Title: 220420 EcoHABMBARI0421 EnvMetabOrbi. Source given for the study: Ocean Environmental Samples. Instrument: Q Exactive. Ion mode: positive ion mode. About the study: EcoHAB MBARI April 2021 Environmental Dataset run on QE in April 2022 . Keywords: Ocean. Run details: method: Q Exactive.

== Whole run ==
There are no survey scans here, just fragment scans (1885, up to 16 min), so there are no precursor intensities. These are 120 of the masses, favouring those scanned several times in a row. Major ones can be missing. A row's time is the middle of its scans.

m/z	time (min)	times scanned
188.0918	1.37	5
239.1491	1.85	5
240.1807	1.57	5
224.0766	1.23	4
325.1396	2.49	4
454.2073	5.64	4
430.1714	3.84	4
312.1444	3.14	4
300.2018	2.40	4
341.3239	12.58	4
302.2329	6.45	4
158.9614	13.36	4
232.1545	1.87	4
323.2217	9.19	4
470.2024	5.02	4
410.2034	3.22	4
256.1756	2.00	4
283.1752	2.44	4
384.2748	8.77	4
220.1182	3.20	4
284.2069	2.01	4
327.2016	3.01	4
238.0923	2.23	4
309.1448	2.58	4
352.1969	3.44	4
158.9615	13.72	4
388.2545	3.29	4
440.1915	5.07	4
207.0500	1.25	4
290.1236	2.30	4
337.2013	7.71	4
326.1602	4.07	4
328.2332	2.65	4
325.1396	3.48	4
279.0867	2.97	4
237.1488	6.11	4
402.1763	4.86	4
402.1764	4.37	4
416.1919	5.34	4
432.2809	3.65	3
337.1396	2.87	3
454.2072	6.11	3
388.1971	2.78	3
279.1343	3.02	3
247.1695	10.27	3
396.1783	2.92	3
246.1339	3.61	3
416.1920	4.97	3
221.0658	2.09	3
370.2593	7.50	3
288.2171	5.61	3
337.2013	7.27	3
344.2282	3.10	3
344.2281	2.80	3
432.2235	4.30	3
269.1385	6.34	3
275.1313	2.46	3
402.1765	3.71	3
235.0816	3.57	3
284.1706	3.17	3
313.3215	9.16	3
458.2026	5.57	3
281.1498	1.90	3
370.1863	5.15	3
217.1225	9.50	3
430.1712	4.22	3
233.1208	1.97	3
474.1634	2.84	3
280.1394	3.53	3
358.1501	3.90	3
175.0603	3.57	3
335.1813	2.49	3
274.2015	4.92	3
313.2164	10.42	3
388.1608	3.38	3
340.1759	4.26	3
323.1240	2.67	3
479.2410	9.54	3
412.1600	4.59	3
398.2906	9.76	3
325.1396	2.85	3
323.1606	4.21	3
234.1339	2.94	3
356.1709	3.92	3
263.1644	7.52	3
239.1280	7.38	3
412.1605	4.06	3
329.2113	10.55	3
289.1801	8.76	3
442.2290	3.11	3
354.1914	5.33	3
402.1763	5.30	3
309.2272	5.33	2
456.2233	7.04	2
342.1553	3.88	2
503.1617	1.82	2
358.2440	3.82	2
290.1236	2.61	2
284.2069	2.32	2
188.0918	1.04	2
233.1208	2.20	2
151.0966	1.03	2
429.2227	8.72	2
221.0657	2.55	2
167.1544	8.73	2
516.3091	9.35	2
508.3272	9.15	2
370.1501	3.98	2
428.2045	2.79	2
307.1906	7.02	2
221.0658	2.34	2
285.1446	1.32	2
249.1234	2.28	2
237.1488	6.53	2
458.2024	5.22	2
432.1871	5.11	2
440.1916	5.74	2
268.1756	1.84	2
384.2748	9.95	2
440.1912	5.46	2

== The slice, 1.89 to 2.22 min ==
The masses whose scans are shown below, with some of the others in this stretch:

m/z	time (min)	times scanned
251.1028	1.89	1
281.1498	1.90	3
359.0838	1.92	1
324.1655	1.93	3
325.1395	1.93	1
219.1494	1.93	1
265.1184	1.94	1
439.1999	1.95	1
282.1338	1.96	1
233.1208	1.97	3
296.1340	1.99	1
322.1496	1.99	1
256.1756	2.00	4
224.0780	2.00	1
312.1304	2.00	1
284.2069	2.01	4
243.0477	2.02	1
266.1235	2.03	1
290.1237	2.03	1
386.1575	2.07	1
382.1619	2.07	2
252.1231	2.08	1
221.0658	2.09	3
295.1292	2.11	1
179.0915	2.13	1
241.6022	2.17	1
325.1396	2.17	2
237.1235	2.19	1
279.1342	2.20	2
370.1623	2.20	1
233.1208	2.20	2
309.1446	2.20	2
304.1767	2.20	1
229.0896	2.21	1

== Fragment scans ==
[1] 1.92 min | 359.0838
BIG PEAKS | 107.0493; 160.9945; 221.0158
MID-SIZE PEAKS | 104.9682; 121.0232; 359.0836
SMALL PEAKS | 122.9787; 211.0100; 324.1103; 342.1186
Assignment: Ranked ion formulas (unconfirmed): C12H15N4O9+, score 0.57. Top candidate: [M+H]+ of C12H14N4O9. Under C12H15N4O9+: fragments: 221.0158 C4H5N4O7+, 107.0493 C7H7O+. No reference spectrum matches.

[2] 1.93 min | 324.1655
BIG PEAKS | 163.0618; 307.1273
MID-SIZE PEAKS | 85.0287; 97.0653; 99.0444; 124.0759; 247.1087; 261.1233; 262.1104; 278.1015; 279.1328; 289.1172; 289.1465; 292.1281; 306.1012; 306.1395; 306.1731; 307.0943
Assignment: Small ions: 124.0759 C7H10NO+, 99.0444 C5H7O2+, 97.0653 C6H9O+, 85.0287 C4H5O2+. No formula scored well. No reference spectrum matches.

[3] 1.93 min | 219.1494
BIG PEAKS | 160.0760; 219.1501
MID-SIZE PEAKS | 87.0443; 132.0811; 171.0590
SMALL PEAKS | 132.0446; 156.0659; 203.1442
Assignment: Composition C13H19N2O+; not identified further. Confidence 1.00. Likely class: Indoles and derivatives.
Peak assignments:
  m/z 132.0811 C9H10N+ (C4H9NO lost)
  m/z 160.0760 C10H10NO+ (C3H9N lost)
  m/z 219.1501 precursor
Candidates, with the chance of each:
  Cinobufotenine, C[N+](C)(C)CCc1c[nH]c2ccc(O)cc12 as [M]+ (0.18)
  N-despropyl ropinirole, CCCNCCc1cccc2c1CC(=O)N2 as [M+H]+ (0.03)
  other (0.79)

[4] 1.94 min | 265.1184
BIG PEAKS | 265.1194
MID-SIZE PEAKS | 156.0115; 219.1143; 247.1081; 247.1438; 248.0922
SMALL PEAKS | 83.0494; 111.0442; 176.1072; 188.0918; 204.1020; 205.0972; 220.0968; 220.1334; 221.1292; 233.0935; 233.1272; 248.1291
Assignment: Tentative composition C13H17N2O4+. Confidence 0.90.
Peak assignments:
  m/z 83.0494 C5H7O+ (C8H10N2O3 lost)
  m/z 111.0442 C6H7O2+ (C7H10N2O2 lost)
  m/z 176.1072 C11H14NO+ (C2H3NO3 lost)
  m/z 188.0918 C8H14NO4+ (C5H3N lost)
  m/z 204.1020 C12H14NO2+ (CH3NO2 lost)
  m/z 205.0972 C11H13N2O2+ (C2H4O2 lost)
  m/z 220.0968 C12H14NO3+ (CH3NO lost)
  m/z 221.1292 C12H17N2O2+ (CO2 lost)
  m/z 247.1081 C13H15N2O3+ (H2O lost)
  m/z 248.0922 C13H14NO4+ (NH3 lost)
  m/z 265.1194 precursor

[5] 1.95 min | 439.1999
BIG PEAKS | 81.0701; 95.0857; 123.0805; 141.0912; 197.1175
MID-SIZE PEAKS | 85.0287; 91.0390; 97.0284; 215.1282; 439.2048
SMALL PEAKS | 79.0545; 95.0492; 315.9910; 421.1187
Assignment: Small ions: 141.0912 C8H13O2+, 123.0805 C8H11O+, 97.0284 C5H5O2+, 95.0857 C7H11+, 91.0390 C3H7O3+, 85.0287 C4H5O2+, 81.0701 C6H9+. Ranked ion formulas (unconfirmed): C19H35O9S+, score 0.22. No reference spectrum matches.

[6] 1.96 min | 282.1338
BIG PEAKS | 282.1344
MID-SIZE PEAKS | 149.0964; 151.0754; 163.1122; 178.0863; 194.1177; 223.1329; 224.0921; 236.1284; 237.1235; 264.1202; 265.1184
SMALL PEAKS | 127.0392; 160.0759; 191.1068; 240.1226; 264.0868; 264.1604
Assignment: Ion C14H20NO5+, likely [M+H]+ of C14H19NO5; structure open. Confidence 0.95.
Peak assignments:
  m/z 127.0392 C6H7O3+ (C8H13NO2 lost)
  m/z 149.0964 C10H13O+ (C4H7NO4 lost)
  m/z 151.0754 C9H11O2+ (C5H9NO3 lost)
  m/z 160.0759 C10H10NO+ (C4H10O4 lost)
  m/z 163.1122 C11H15O+ (C3H5NO4 lost)
  m/z 178.0863 C10H12NO2+ (C4H8O3 lost)
  m/z 191.1068 C12H15O2+ (C2H5NO3 lost)
  m/z 194.1177 C11H16NO2+ (C3H4O3 lost)
  m/z 223.1329 C13H19O3+ (CHNO2 lost)
  m/z 224.0921 C11H14NO4+ (C3H6O lost)
  m/z 236.1284 C13H18NO3+ (CH2O2 lost)
  m/z 240.1226 C12H18NO4+ (C2H2O lost)
  m/z 282.1344 precursor

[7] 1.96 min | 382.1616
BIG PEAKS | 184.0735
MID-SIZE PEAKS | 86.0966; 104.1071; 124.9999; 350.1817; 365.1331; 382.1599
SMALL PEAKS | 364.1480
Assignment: Ranked ion formulas (unconfirmed): C15H29NO8P+, score 0.60. Under C15H29NO8P+: fragments: 184.0735 C5H15NO4P+, 124.9999 C2H6O4P+, 104.1071 C5H14NO+, 86.0966 C5H12N+. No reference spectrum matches.

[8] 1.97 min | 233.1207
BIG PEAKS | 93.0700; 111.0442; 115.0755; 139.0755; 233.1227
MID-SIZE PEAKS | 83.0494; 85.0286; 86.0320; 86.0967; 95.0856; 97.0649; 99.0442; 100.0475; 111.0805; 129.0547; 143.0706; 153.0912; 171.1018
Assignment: Small ions: 171.1018 C9H15O3+, 143.0706 C7H11O3+, 129.0547 C6H9O3+, 115.0755 C6H11O2+, 111.0805 C7H11O+, 99.0442 C5H7O2+, 97.0649 C6H9O+, 95.0856 C7H11+, 85.0286 C4H5O2+, 83.0494 C5H7O+. No formula scored well. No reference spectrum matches.

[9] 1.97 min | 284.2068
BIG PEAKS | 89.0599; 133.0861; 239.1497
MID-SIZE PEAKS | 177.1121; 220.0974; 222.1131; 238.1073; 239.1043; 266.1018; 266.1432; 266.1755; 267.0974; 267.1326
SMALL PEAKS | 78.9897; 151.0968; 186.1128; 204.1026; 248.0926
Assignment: Ion C12H30NO6+, likely [M+NH4]+ of C12H26O6; structure open. Confidence 0.90. Likely class: Organooxygen compounds.
Peak assignments:
  m/z 89.0599 C4H9O2+
  m/z 133.0861 C6H13O3+
  m/z 151.0968 C6H15O4+ (C6H15NO2 lost)
  m/z 186.1128 C9H16NO3+
  m/z 239.1497 C10H23O6+ (C2H7N lost)
Candidates for C12H26O6 [M+NH4]+, with the chance of each:
  3,6,9,12,15-Pentaoxaheptadecan-1-ol, CCOCCOCCOCCOCCOCCO (0.41)
  other (0.59)

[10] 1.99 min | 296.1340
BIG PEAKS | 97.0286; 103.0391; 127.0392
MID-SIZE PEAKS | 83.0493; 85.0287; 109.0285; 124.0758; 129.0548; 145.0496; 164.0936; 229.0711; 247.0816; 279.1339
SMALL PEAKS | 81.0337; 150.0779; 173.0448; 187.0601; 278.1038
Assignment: Ion C11H22NO8+, likely [M+NH4]+ of C11H18O8; structure open. Confidence 0.89.
Peak assignments:
  m/z 81.0337 C5H5O+
  m/z 83.0493 C5H7O+
  m/z 85.0287 C4H5O2+
  m/z 97.0286 C5H5O2+
  m/z 103.0391 C4H7O3+ (C7H15NO5 lost)
  m/z 109.0285 C6H5O2+
  m/z 127.0392 C6H7O3+
  m/z 129.0548 C6H9O3+ (C5H13NO5 lost)
  m/z 145.0496 C6H9O4+ (C5H13NO4 lost)
  m/z 187.0601 C8H11O5+
  m/z 229.0711 C10H13O6+
  m/z 247.0816 C10H15O7+

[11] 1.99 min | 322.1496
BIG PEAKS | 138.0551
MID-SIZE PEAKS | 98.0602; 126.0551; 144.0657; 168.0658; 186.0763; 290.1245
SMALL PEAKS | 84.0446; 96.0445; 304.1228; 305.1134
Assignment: Ion C13H24NO8+, likely [M+H]+ of C13H23NO8; structure open. Confidence 0.99. Likely class: Organooxygen compounds.
Peak assignments:
  m/z 84.0446 C4H6NO+
  m/z 96.0445 C5H6NO+
  m/z 98.0602 C5H8NO+
  m/z 126.0551 C6H8NO2+ (C7H16O6 lost)
  m/z 138.0551 C7H8NO2+
  m/z 144.0657 C6H10NO3+ (C7H14O5 lost)
  m/z 168.0658 C8H10NO3+
  m/z 186.0763 C8H12NO4+ (C5H12O4 lost)
  m/z 290.1245 C12H20NO7+ (CH4O lost)

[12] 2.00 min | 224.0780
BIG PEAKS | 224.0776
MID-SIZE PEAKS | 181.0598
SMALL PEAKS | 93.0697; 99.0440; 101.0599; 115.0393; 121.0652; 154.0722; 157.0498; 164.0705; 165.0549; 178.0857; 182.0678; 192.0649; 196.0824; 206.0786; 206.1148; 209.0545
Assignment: Precursor loses CO to 196.0824, C2H2O to 182.0678. Small ions: 157.0498 C7H9O4+, 121.0652 C8H9O+, 115.0393 C5H7O3+, 101.0599 C5H9O2+, 99.0440 C5H7O2+, 93.0697 C7H9+. No formula scored well. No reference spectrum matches.

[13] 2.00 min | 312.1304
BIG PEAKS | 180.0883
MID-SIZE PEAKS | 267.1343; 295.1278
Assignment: Ion C12H18N5O5+, likely [M+H]+ of C12H17N5O5; structure open. Confidence 0.79. Likely class: Purine nucleosides.
Peak assignments:
  m/z 180.0883 C7H10N5O+ (C5H8O4 lost)

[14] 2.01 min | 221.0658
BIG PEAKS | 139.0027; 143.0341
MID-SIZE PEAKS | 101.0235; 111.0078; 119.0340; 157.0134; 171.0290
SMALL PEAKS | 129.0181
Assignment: [M+H]+ of C8H12O7; probably dimethyl citrate, COC(=O)CC(O)(CC(=O)O)C(=O)OC or a near isomer. Confidence 0.75. Likely class: Carboxylic acids and derivatives.
Peak assignments:
  m/z 101.0235 C4H5O3+ (C4H8O4 lost)
  m/z 111.0078 C5H3O3+
  m/z 119.0340 C4H7O4+ (C4H6O3 lost)
  m/z 143.0341 C6H7O4+ (C2H6O3 lost)
  m/z 157.0134 C6H5O5+
  m/z 171.0290 C7H7O5+
Candidates for C8H12O7 [M+H]+, with the chance of each:
  dimethyl citrate, COC(=O)CC(O)(CC(=O)O)C(=O)OC (0.32)
  Citronensauredimethylester, COC(=O)CC(O)(CC(=O)OC)C(=O)O (0.25)
  3-methoxy-3-methoxycarbonylpentanedioic acid, COC(=O)C(CC(=O)O)(CC(=O)O)OC (0.05)
  other (0.38)

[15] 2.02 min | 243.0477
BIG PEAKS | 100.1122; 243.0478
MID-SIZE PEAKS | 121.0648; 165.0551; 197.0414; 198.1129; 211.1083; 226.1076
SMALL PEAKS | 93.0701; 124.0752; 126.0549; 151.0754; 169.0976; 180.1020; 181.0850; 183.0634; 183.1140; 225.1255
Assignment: Comes out with scan 14, and together they fit one molecule, C8H12O7, as [M+H]+ there and [M+Na]+ here. That would make the ion C8H12NaO7+.

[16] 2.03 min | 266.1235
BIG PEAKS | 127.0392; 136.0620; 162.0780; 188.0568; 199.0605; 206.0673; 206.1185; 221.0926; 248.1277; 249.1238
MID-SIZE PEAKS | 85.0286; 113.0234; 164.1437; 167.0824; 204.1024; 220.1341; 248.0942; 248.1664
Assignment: Tentative composition C10H20NO7+. This spectrum alone may not be enough to confirm it.

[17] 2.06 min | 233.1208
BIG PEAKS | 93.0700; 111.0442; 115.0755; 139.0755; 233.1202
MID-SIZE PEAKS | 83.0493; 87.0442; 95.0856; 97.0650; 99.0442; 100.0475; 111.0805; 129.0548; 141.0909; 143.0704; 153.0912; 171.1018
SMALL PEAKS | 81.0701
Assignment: Ranked ion formulas (unconfirmed): C11H21O3S+, score 0.84. Under C11H21O3S+: fragment formulas: 171.1018 C9H15O3+, 153.0912 C9H13O2+, 143.0704 C7H11O3+, 141.0909 C8H13O2+, 139.0755 C8H11O2+, 129.0548 C6H9O3+, 115.0755 C6H11O2+, 111.0805 C7H11O+, 111.0442 C6H7O2+, 99.0442 C5H7O2+, 97.0650 C6H9O+, 95.0856 C7H11+, 93.0700 C7H9+, 87.0442 C4H7O2+, 83.0493 C5H7O+, 81.0701 C6H9+. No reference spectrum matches.

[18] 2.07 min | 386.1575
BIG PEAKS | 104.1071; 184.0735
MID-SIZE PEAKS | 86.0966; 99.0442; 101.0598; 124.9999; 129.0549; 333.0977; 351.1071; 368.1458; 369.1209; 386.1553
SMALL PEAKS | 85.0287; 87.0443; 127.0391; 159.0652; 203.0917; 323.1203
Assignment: A weak lead: LPC 6:1;O2, C14H28NO9P, [M+H]+. Confidence 0.71.
Peak assignments:
  m/z 85.0287 C4H5O2+
  m/z 86.0966 C5H12N+
  m/z 87.0443 C4H7O2+
  m/z 99.0442 C5H7O2+
  m/z 101.0598 C5H9O2+
  m/z 104.1071 C5H14NO+
  m/z 124.9999 C2H6O4P+
  m/z 129.0549 C6H9O3+
  m/z 184.0735 C5H15NO4P+
  m/z 203.0917 C9H15O5+ (C5H14NO4P lost)
  m/z 386.1553 precursor

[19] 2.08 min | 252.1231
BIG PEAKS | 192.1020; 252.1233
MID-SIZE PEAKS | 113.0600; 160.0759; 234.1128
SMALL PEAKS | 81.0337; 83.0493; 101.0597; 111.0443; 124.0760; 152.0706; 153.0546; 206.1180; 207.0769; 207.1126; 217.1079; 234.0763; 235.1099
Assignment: Composition C13H18NO4+; not identified further. Confidence 1.00.
Peak assignments:
  m/z 81.0337 C5H5O+ (C8H13NO3 lost)
  m/z 83.0493 C5H7O+ (C8H11NO3 lost)
  m/z 101.0597 C5H9O2+ (C8H9NO2 lost)
  m/z 111.0443 C6H7O2+ (C7H11NO2 lost)
  m/z 113.0600 C6H9O2+ (C7H9NO2 lost)
  m/z 124.0760 C7H10NO+ (C6H8O3 lost)
  m/z 152.0706 C8H10NO2+ (C5H8O2 lost)
  m/z 153.0546 C8H9O3+ (C5H9NO lost)
  m/z 160.0759 C10H10NO+ (C3H8O3 lost)
  m/z 192.1020 C11H14NO2+ (C2H4O2 lost)
  m/z 206.1180 C12H16NO2+ (CH2O2 lost)
  m/z 234.1128 C13H16NO3+ (H2O lost)
  m/z 252.1233 precursor

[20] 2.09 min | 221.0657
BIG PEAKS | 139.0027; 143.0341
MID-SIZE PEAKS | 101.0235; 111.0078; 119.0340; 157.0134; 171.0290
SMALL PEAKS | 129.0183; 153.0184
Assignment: [M+H]+ of C8H12O7; probably dimethyl citrate, COC(=O)CC(O)(CC(=O)O)C(=O)OC or a near isomer. Confidence 0.75. Likely class: Carboxylic acids and derivatives.
Peak assignments:
  m/z 101.0235 C4H5O3+ (C4H8O4 lost)
  m/z 111.0078 C5H3O3+
  m/z 119.0340 C4H7O4+ (C4H6O3 lost)
  m/z 129.0183 C5H5O4+ (C3H8O3 lost)
  m/z 143.0341 C6H7O4+ (C2H6O3 lost)
  m/z 153.0184 C7H5O4+
  m/z 157.0134 C6H5O5+
  m/z 171.0290 C7H7O5+
Candidates for C8H12O7 [M+H]+, with the chance of each:
  dimethyl citrate, COC(=O)CC(O)(CC(=O)O)C(=O)OC (0.32)
  Citronensauredimethylester, COC(=O)CC(O)(CC(=O)OC)C(=O)O (0.25)
  3-methoxy-3-methoxycarbonylpentanedioic acid, COC(=O)C(CC(=O)O)(CC(=O)O)OC (0.05)
  other (0.38)

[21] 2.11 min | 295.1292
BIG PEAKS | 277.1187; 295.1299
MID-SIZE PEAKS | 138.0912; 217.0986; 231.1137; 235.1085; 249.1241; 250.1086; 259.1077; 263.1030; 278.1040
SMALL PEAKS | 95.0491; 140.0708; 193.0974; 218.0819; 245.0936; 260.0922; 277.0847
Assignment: [M+H]+ of C14H18N2O5; a weak lead is Aspartame, COC(=O)C(Cc1ccccc1)NC(=O)C(N)CC(=O)O or something close to it. Confidence 0.61.
Peak assignments:
  m/z 95.0491 C6H7O+
  m/z 138.0912 C8H12NO+ (C6H7NO4 lost)
  m/z 140.0708 C7H10NO2+ (C7H9NO3 lost)
  m/z 193.0974 C10H13N2O2+ (C4H6O3 lost)
  m/z 218.0819 C12H12NO3+ (C2H7NO2 lost)
  m/z 231.1137 C13H15N2O2+ (CH2O2 + H2O lost)
  m/z 235.1085 C12H15N2O3+ (C2H4O2 lost)
  m/z 249.1241 C13H17N2O3+ (CH2O2 lost)
  m/z 250.1086 C13H16NO4+ (CH3NO lost)
  m/z 259.1077 C14H15N2O3+ (2 H2O lost)
  m/z 260.0922 C14H14NO4+ (H2O + NH3 lost)
  m/z 263.1030 C13H15N2O4+ (CH4O lost)
  m/z 277.1187 C14H17N2O4+ (H2O lost)
  m/z 295.1299 precursor

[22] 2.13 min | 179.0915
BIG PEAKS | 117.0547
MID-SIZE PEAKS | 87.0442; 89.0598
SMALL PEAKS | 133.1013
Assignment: Ion C7H15O5+, likely [M+H]+ of C7H14O5; structure open. Confidence 1.00.
Peak assignments:
  m/z 87.0442 C4H7O2+ (C3H8O3 lost)
  m/z 89.0598 C4H9O2+ (C3H6O3 lost)
  m/z 117.0547 C5H9O3+ (C2H6O2 lost)
Candidates for C7H14O5 [M+H]+, with the chance of each:
  2-(2-hydroxyethoxy)ethyl 2-methoxyacetate, COCC(=O)OCCOCCO (0.17)
  other (0.83)

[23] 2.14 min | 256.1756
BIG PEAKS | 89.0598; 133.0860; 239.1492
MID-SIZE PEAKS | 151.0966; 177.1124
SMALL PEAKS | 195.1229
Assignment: Best structure, with high confidence: pentaethylene glycol, OCCOCCOCCOCCOCCO (C10H22O6, [M+NH4]+). Confidence 0.91. Likely class: Organooxygen compounds.
Peak assignments:
  m/z 89.0598 C4H9O2+
  m/z 133.0860 C6H13O3+
  m/z 151.0966 C6H15O4+ (C4H11NO2 lost)
  m/z 177.1124 C8H17O4+
  m/z 195.1229 C8H19O5+ (C2H7NO lost)
  m/z 239.1492 C10H23O6+ (NH3 lost)
Candidates for C10H22O6 [M+NH4]+, with the chance of each:
  pentaethylene glycol, OCCOCCOCCOCCOCCO (0.91)
  other (0.09)

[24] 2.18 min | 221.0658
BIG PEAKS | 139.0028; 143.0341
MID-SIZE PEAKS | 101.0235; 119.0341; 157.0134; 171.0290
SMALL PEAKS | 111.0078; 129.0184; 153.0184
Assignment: [M+H]+ of C8H12O7; probably dimethyl citrate, COC(=O)CC(O)(CC(=O)O)C(=O)OC or a near isomer. Confidence 0.75.
Peak assignments:
  m/z 101.0235 C4H5O3+ (C4H8O4 lost)
  m/z 111.0078 C5H3O3+
  m/z 119.0341 C4H7O4+ (C4H6O3 lost)
  m/z 143.0341 C6H7O4+ (C2H6O3 lost)
  m/z 157.0134 C6H5O5+
  m/z 171.0290 C7H7O5+
Candidates for C8H12O7 [M+H]+, with the chance of each:
  dimethyl citrate, COC(=O)CC(O)(CC(=O)O)C(=O)OC (0.32)
  Citronensauredimethylester, COC(=O)CC(O)(CC(=O)OC)C(=O)O (0.25)
  3-methoxy-3-methoxycarbonylpentanedioic acid, COC(=O)C(CC(=O)O)(CC(=O)O)OC (0.05)
  other (0.38)

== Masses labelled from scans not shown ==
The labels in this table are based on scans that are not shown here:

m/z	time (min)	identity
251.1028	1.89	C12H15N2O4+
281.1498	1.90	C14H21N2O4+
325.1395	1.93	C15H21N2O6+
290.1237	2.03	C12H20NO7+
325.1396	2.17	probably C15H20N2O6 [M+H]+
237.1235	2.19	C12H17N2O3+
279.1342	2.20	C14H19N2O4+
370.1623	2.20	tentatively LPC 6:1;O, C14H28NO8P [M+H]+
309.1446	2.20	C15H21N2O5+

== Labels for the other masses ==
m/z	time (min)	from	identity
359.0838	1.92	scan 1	not assigned
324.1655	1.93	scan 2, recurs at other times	not assigned (perhaps background, or a peak's tail)
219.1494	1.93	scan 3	C13H19N2O+
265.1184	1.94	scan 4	tentatively C13H17N2O4+
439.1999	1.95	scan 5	not assigned
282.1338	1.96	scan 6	probably C14H19NO5 [M+H]+
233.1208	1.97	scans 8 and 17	not assigned
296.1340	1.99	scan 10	probably C11H18O8 [M+NH4]+
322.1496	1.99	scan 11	probably C13H23NO8 [M+H]+
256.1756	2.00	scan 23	pentaethylene glycol, C10H22O6 [M+NH4]+, usually a lab contaminant
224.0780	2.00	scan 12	not assigned
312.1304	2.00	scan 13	probably C12H17N5O5 [M+H]+
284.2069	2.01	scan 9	probably C12H26O6 [M+NH4]+
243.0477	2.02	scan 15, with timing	probably [M+Na]+ of the molecule that gives 221.0658 (likely dimethyl citrate or an isomer)
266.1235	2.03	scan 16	tentatively C10H20NO7+
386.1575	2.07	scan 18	tentatively LPC 6:1;O2, C14H28NO9P [M+H]+
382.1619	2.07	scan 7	not assigned
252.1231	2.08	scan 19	C13H18NO4+
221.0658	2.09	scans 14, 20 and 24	likely dimethyl citrate or an isomer, C8H12O7 [M+H]+
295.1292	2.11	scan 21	tentatively Aspartame or an isomer, C14H18N2O5 [M+H]+
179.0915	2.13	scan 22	probably C7H14O5 [M+H]+
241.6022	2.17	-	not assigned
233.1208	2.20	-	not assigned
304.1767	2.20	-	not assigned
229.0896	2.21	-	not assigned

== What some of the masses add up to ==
- At 2.09 min, 2 masses probably come from one molecule, likely dimethyl citrate or an isomer (C8H12O7): 221.0658 [M+H]+ and 243.0477 [M+Na]+.